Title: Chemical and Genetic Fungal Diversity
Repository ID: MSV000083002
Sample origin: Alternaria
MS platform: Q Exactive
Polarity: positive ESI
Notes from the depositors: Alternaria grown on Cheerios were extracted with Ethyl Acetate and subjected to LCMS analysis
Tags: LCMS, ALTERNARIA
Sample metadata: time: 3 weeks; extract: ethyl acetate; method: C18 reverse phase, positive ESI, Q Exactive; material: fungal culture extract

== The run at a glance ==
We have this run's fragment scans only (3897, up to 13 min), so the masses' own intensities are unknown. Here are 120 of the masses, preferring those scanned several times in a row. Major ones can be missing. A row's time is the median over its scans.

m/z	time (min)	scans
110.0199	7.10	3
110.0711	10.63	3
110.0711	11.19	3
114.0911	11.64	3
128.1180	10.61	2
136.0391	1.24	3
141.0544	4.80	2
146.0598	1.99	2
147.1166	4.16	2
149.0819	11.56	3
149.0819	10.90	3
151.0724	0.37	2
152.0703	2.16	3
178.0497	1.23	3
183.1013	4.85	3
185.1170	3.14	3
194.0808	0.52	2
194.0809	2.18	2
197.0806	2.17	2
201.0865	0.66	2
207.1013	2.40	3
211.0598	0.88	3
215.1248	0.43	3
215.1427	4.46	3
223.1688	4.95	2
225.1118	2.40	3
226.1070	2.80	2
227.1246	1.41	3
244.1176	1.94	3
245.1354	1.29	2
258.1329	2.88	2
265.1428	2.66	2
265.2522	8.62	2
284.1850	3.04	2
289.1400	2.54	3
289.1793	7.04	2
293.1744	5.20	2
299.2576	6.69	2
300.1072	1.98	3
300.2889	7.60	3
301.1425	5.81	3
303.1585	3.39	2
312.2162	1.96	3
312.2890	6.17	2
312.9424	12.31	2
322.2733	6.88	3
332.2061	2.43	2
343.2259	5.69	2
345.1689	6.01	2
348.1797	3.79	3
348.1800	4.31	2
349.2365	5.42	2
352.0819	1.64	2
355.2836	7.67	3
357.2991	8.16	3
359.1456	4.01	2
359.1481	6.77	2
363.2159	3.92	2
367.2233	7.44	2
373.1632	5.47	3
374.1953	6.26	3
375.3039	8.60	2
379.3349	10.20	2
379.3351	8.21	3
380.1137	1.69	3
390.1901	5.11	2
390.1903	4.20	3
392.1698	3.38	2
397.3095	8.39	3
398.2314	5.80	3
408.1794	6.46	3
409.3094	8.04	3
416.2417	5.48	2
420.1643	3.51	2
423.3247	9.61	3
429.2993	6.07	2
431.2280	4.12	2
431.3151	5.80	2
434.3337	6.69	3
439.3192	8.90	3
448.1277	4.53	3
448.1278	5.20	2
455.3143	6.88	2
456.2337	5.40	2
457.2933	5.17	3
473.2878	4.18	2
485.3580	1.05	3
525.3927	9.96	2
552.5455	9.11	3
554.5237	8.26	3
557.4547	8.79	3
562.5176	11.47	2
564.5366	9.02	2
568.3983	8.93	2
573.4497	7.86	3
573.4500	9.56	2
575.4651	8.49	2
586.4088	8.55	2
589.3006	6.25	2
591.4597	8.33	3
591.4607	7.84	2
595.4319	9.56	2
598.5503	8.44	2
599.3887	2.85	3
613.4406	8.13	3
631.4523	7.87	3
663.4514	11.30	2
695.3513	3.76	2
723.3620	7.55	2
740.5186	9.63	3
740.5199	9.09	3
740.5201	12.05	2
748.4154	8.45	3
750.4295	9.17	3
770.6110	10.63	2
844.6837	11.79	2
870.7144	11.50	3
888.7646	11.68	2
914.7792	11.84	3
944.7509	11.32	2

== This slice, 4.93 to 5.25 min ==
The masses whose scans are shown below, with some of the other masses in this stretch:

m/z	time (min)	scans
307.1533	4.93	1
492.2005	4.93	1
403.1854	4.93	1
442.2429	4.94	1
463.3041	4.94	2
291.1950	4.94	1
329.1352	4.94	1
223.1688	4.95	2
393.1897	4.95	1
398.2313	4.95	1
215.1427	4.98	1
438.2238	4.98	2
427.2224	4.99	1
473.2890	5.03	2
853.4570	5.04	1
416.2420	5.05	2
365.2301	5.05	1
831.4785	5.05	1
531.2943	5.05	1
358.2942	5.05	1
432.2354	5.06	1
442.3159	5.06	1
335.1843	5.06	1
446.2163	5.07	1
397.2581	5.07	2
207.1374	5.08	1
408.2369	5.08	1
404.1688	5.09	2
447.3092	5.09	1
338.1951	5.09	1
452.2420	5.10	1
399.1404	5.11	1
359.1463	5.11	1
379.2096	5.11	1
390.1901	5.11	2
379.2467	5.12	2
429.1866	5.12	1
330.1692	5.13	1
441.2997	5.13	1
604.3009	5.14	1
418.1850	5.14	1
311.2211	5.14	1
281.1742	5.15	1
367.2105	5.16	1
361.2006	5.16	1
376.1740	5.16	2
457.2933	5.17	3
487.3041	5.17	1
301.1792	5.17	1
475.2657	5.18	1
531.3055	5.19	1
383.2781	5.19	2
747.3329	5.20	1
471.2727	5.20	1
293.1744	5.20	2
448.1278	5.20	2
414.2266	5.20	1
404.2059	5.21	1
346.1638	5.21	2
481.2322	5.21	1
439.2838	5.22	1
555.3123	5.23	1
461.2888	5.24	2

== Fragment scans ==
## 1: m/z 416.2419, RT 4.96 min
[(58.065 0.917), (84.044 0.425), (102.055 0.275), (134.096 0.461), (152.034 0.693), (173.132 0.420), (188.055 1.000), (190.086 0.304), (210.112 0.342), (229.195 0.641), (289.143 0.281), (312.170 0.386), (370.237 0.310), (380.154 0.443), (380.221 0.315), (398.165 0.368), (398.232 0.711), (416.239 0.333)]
Likely formula C24H33NO5 ([M+H]+, ion C24H34NO5+). (p = 0.89)

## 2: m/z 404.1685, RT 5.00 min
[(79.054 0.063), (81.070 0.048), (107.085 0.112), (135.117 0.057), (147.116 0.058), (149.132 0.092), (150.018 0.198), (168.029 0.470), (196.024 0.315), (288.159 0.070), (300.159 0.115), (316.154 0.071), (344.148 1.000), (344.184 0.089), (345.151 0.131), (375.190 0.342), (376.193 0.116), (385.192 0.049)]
Assigned product ions: 344.148 C19H22NO5+, 196.024 C8H6NO5+, 168.029 C7H6NO4+. Likely formula C21H25NO7 ([M+H]+, ion C21H26NO7+). (p = 0.92)

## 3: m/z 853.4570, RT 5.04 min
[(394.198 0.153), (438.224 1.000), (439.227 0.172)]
Comes out with scan 1, and together they fit one molecule, C24H33NO5, as [M+H]+ there and [2M+Na]+ here. So this ion is probably C48H66N2NaO10+.

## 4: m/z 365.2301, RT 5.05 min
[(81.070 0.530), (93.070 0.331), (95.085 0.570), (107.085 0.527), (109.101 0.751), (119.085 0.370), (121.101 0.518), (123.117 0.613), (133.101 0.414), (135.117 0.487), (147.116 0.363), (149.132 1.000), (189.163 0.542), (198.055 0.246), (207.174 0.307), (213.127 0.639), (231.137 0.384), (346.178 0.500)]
Tentative composition C21H33O5+. A better scan would help confirm this. (p = 0.72)

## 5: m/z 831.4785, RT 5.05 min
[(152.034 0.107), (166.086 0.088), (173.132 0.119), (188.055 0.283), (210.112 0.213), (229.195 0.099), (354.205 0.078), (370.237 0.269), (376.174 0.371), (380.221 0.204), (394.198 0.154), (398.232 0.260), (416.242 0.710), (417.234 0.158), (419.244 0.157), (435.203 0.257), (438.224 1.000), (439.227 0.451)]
Appears at about the same time as scan 1, and together they fit one molecule, C24H33NO5, as [M+H]+ there and [2M+H]+ here. The ion is then C48H67N2O10+.

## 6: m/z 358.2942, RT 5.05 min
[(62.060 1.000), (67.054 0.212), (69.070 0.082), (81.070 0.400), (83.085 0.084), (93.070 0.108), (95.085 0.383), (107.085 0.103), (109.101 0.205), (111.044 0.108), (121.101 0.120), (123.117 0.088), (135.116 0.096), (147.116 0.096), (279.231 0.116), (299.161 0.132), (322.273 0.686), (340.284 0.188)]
Ion formula C20H40NO4+; adduct and structure open. (p = 0.99)

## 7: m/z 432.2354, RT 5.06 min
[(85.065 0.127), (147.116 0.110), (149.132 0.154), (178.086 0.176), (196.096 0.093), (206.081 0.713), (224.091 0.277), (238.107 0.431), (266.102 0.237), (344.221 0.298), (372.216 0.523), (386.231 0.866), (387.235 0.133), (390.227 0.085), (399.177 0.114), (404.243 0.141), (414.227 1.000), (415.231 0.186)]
Low-mass fragments fit 149.132 C11H17+, 85.065 C5H9O+. No confident formula. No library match.

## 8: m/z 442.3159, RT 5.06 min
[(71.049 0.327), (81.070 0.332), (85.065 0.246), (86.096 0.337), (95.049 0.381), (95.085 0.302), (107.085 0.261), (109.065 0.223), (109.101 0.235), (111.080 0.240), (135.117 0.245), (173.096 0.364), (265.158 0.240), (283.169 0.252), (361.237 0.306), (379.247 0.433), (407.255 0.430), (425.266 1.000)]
Low-mass fragments fit 95.085 C7H11+, 95.049 C6H7O+, 86.096 C5H12N+, 81.070 C6H9+, 71.049 C4H7O+. Possible markers: 86.096 (leucine or isoleucine immonium). No confident formula. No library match.

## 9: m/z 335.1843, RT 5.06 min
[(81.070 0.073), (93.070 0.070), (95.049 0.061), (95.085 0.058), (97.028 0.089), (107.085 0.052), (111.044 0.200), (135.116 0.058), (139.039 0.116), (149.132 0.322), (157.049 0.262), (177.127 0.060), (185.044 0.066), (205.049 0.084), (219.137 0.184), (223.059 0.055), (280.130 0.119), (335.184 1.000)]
Tentative composition C19H27O5+. (p = 0.79)

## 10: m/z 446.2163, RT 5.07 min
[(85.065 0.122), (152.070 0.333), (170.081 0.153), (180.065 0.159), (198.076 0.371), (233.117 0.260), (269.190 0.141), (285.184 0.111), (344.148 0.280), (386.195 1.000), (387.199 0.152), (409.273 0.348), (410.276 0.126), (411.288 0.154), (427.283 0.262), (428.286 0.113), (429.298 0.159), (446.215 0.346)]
Fragments: 386.195 C22H28NO5+, 198.076 C9H12NO4+, 152.070 C8H10NO2+. Ion formula C24H32NO7+; adduct and structure open. (p = 0.96)

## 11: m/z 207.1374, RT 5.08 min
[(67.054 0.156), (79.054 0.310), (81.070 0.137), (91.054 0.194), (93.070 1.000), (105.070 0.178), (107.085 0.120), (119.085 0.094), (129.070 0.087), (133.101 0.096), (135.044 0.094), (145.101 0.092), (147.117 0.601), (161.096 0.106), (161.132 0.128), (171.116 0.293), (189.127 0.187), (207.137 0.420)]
Fragment formulas: 171.116 C13H15+, 93.070 C7H9+, 91.054 C7H7+, 79.054 C6H7+. Ion formula C13H19O2+; adduct and structure open. (p = 1.00)

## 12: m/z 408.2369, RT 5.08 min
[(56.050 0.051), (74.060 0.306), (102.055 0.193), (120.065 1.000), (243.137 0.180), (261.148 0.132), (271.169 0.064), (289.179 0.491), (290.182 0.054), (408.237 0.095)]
Likely formula C22H33NO6 ([M+H]+, ion C22H34NO6+). (p = 0.94)

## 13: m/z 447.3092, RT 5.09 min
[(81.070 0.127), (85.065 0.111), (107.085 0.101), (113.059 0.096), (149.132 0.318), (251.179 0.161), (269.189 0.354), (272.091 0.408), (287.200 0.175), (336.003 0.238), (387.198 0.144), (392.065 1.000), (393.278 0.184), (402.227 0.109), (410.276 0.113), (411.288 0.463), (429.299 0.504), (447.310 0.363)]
Losses from the precursor: H2O to 429.299, 2 H2O to 411.288, 3 H2O to 393.278. Assigned product ions: 429.299 C27H41O4+, 411.288 C27H39O3+, 393.278 C27H37O2+, 287.200 C19H27O2+, 269.189 C19H25O+, 149.132 C11H17+. Ion formula C27H43O5+; adduct and structure open. (p = 0.99) Class: Steroids and steroid derivatives.

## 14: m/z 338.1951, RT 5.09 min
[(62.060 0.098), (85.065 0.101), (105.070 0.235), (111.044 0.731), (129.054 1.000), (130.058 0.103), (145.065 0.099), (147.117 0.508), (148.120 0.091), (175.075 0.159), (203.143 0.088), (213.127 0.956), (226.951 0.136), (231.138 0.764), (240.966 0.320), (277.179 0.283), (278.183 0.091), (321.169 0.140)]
Losses from the precursor: NH3 to 321.169. Assigned product ions: 277.179 C17H25O3+, 231.138 C15H19O2+, 213.127 C15H17O+, 129.054 C6H9O3+, 111.044 C6H7O2+, 105.070 C8H9+. Tentative composition C18H28NO5+. (p = 0.83)

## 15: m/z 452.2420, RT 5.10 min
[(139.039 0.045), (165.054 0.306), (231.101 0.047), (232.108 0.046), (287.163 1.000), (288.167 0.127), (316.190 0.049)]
Ranked ion formulas (unconfirmed): C27H34NO5+ 0.86. Assuming C27H34NO5+: peaks explained: 287.163 C18H23O3+, 165.054 C9H9O3+. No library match.

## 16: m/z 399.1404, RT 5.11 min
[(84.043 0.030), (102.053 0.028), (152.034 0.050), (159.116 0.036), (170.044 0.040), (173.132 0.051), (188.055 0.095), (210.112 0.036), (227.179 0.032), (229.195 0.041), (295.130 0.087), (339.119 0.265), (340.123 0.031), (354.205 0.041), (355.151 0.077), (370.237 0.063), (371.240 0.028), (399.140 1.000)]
Fragment formulas: 339.119 C18H20NaO5+, 295.130 C17H20NaO3+. Likely formula C20H24O7 ([M+Na]+, ion C20H24NaO7+). (p = 0.98)

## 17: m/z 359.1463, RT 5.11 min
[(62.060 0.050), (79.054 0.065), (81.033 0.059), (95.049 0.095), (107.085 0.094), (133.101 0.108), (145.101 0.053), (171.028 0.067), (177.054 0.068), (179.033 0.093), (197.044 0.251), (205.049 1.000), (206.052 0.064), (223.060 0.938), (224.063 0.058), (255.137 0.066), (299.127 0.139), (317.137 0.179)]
Tentative composition C18H24NaO6+. A better scan would help confirm this. (p = 0.65)

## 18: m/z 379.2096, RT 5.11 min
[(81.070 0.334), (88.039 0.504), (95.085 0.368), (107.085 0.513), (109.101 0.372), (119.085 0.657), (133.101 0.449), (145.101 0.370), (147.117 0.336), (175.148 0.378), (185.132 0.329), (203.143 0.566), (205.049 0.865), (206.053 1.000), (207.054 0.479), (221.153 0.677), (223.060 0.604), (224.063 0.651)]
Tentative composition C21H31O6+. A better scan would help confirm this. (p = 0.78)

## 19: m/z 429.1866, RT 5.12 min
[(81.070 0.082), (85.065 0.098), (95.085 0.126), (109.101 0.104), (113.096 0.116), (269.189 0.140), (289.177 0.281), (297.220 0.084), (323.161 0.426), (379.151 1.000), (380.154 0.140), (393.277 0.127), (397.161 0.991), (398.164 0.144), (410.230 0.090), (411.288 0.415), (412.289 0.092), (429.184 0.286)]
Losses from the precursor: CH4O to 397.161. Likely formula C22H30O7 ([M+Na]+, ion C22H30NaO7+). (p = 0.89)

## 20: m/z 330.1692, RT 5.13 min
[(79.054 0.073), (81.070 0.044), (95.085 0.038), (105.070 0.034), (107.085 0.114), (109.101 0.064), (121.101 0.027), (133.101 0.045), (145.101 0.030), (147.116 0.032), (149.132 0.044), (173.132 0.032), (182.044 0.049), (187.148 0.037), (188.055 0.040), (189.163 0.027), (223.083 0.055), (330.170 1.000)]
Ion formula C19H24NO4+; adduct and structure open. (p = 0.90)

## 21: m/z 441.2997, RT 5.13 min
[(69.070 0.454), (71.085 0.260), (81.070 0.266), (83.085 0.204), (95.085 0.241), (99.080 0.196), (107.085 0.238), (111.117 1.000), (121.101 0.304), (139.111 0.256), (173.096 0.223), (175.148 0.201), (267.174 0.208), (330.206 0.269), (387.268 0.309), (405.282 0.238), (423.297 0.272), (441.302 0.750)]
Fragment formulas: 387.268 C28H35O+, 139.111 C9H15O+, 111.117 C8H15+, 81.070 C6H9+, 71.085 C5H11+, 69.070 C5H9+. Ion formula C28H41O4+; adduct and structure open. (p = 0.93)

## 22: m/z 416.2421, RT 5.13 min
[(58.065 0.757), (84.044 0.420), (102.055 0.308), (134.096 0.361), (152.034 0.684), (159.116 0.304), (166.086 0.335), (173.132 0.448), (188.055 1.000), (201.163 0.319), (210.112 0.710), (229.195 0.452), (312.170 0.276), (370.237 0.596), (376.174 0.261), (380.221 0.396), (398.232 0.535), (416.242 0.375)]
Likely formula C24H33NO5 ([M+H]+, ion C24H34NO5+). (p = 0.95)

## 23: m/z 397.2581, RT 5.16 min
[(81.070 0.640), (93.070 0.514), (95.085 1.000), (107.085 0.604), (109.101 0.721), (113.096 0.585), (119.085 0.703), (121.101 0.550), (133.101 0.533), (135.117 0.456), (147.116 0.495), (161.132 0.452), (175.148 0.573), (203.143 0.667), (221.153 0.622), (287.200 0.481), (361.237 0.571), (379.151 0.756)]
Losses from the precursor: 2 H2O to 361.237. Ion formula C22H37O6+; adduct and structure open. A better scan would help confirm this. (p = 0.92)

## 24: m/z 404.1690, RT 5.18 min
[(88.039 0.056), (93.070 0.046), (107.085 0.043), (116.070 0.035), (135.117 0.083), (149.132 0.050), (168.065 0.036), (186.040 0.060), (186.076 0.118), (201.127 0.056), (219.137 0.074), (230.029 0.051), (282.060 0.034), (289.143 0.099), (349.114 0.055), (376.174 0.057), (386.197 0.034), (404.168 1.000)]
Ion formula C21H26NO7+; adduct and structure open. (p = 0.91)

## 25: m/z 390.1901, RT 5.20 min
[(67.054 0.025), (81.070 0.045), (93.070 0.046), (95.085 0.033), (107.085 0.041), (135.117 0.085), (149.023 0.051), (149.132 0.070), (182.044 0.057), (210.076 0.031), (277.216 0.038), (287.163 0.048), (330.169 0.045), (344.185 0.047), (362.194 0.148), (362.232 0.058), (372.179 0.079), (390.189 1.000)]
Losses from the precursor: H2O to 372.179, CH2O2 to 344.185, C2H4O2 to 330.169. Likely formula C21H27NO6 ([M+H]+, ion C21H28NO6+). (p = 0.84).
Chance of each structure for C21H27NO6 [M+H]+: COC(=O)C(CO)Nc1cc(C2C(C)C=CC3CCCCC32)oc(=O)c1C=O (in silico) (0.18); CC(O)C(NC1=C(C=C2CCCC3CCCCC23)C(=O)C(=O)C=C1O)C(=O)O (0.12); other (0.70)

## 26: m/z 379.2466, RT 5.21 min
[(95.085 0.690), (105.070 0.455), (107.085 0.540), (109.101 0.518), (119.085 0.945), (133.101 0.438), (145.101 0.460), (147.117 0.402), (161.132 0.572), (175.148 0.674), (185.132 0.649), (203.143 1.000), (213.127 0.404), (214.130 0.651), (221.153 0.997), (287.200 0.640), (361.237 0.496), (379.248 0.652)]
Ion formula C22H35O5+; adduct and structure open. (p = 1.00)

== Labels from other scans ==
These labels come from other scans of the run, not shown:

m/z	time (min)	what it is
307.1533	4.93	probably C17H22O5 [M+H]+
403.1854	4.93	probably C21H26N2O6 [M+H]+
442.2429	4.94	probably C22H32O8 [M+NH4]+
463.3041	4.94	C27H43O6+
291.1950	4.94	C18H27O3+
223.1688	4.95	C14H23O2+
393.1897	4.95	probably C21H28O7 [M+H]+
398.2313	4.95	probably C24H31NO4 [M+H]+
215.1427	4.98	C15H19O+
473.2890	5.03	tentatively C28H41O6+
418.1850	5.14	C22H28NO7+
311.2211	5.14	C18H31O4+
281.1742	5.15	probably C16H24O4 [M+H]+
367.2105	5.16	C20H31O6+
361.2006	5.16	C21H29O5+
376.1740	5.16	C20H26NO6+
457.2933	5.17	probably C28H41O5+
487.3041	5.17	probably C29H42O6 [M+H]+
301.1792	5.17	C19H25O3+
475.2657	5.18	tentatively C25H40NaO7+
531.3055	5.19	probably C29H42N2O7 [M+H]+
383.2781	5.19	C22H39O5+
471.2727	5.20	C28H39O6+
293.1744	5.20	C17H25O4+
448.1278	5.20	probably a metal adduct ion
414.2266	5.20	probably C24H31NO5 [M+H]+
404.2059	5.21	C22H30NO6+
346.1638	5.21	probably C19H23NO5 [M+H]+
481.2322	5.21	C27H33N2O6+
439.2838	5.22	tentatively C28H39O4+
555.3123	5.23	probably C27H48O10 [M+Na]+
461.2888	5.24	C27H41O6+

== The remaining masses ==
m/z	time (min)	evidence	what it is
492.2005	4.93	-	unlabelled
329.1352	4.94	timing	probably [M+Na]+ of the molecule that gives 307.1533 (C17H22O5)
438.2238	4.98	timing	probably [M+Na]+ of the molecule that gives 416.2420 (C24H33NO5)
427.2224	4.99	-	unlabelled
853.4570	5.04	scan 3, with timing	probably [2M+Na]+ of the molecule that gives 416.2420 (C24H33NO5)
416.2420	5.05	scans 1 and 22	probably C24H33NO5 [M+H]+
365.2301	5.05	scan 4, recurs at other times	tentatively C21H33O5+ (perhaps background, or a peak's tail)
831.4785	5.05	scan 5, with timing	probably [2M+H]+ of the molecule that gives 416.2420 (C24H33NO5)
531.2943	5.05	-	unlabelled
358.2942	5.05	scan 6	C20H40NO4+
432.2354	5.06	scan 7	unlabelled
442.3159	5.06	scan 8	unlabelled
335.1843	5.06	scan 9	tentatively C19H27O5+
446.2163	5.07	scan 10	C24H32NO7+
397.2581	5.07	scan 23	probably C22H37O6+
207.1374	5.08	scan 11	C13H19O2+
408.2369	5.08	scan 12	probably C22H33NO6 [M+H]+
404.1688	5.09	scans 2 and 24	probably C21H25NO7 [M+H]+
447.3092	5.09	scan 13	C27H43O5+
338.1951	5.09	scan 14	tentatively C18H28NO5+
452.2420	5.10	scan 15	unlabelled
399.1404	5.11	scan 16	probably C20H24O7 [M+Na]+
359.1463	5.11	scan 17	tentatively C18H24NaO6+
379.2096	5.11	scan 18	tentatively C21H31O6+
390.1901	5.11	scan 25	probably C21H27NO6 [M+H]+
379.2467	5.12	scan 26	C22H35O5+
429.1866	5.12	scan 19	probably C22H30O7 [M+Na]+
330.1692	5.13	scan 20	C19H24NO4+
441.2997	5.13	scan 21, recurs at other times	C28H41O4+ (perhaps background, or a peak's tail)
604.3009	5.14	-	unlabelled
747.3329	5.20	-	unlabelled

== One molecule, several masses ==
- At 4.93 min, 2 masses probably come from one molecule, C17H22O5: 307.1533 [M+H]+ and 329.1352 [M+Na]+.
- At 5.05 min, 4 masses probably come from one molecule, C24H33NO5: 416.2420 [M+H]+, 438.2238 [M+Na]+, 831.4785 [2M+H]+ and 853.4570 [2M+Na]+.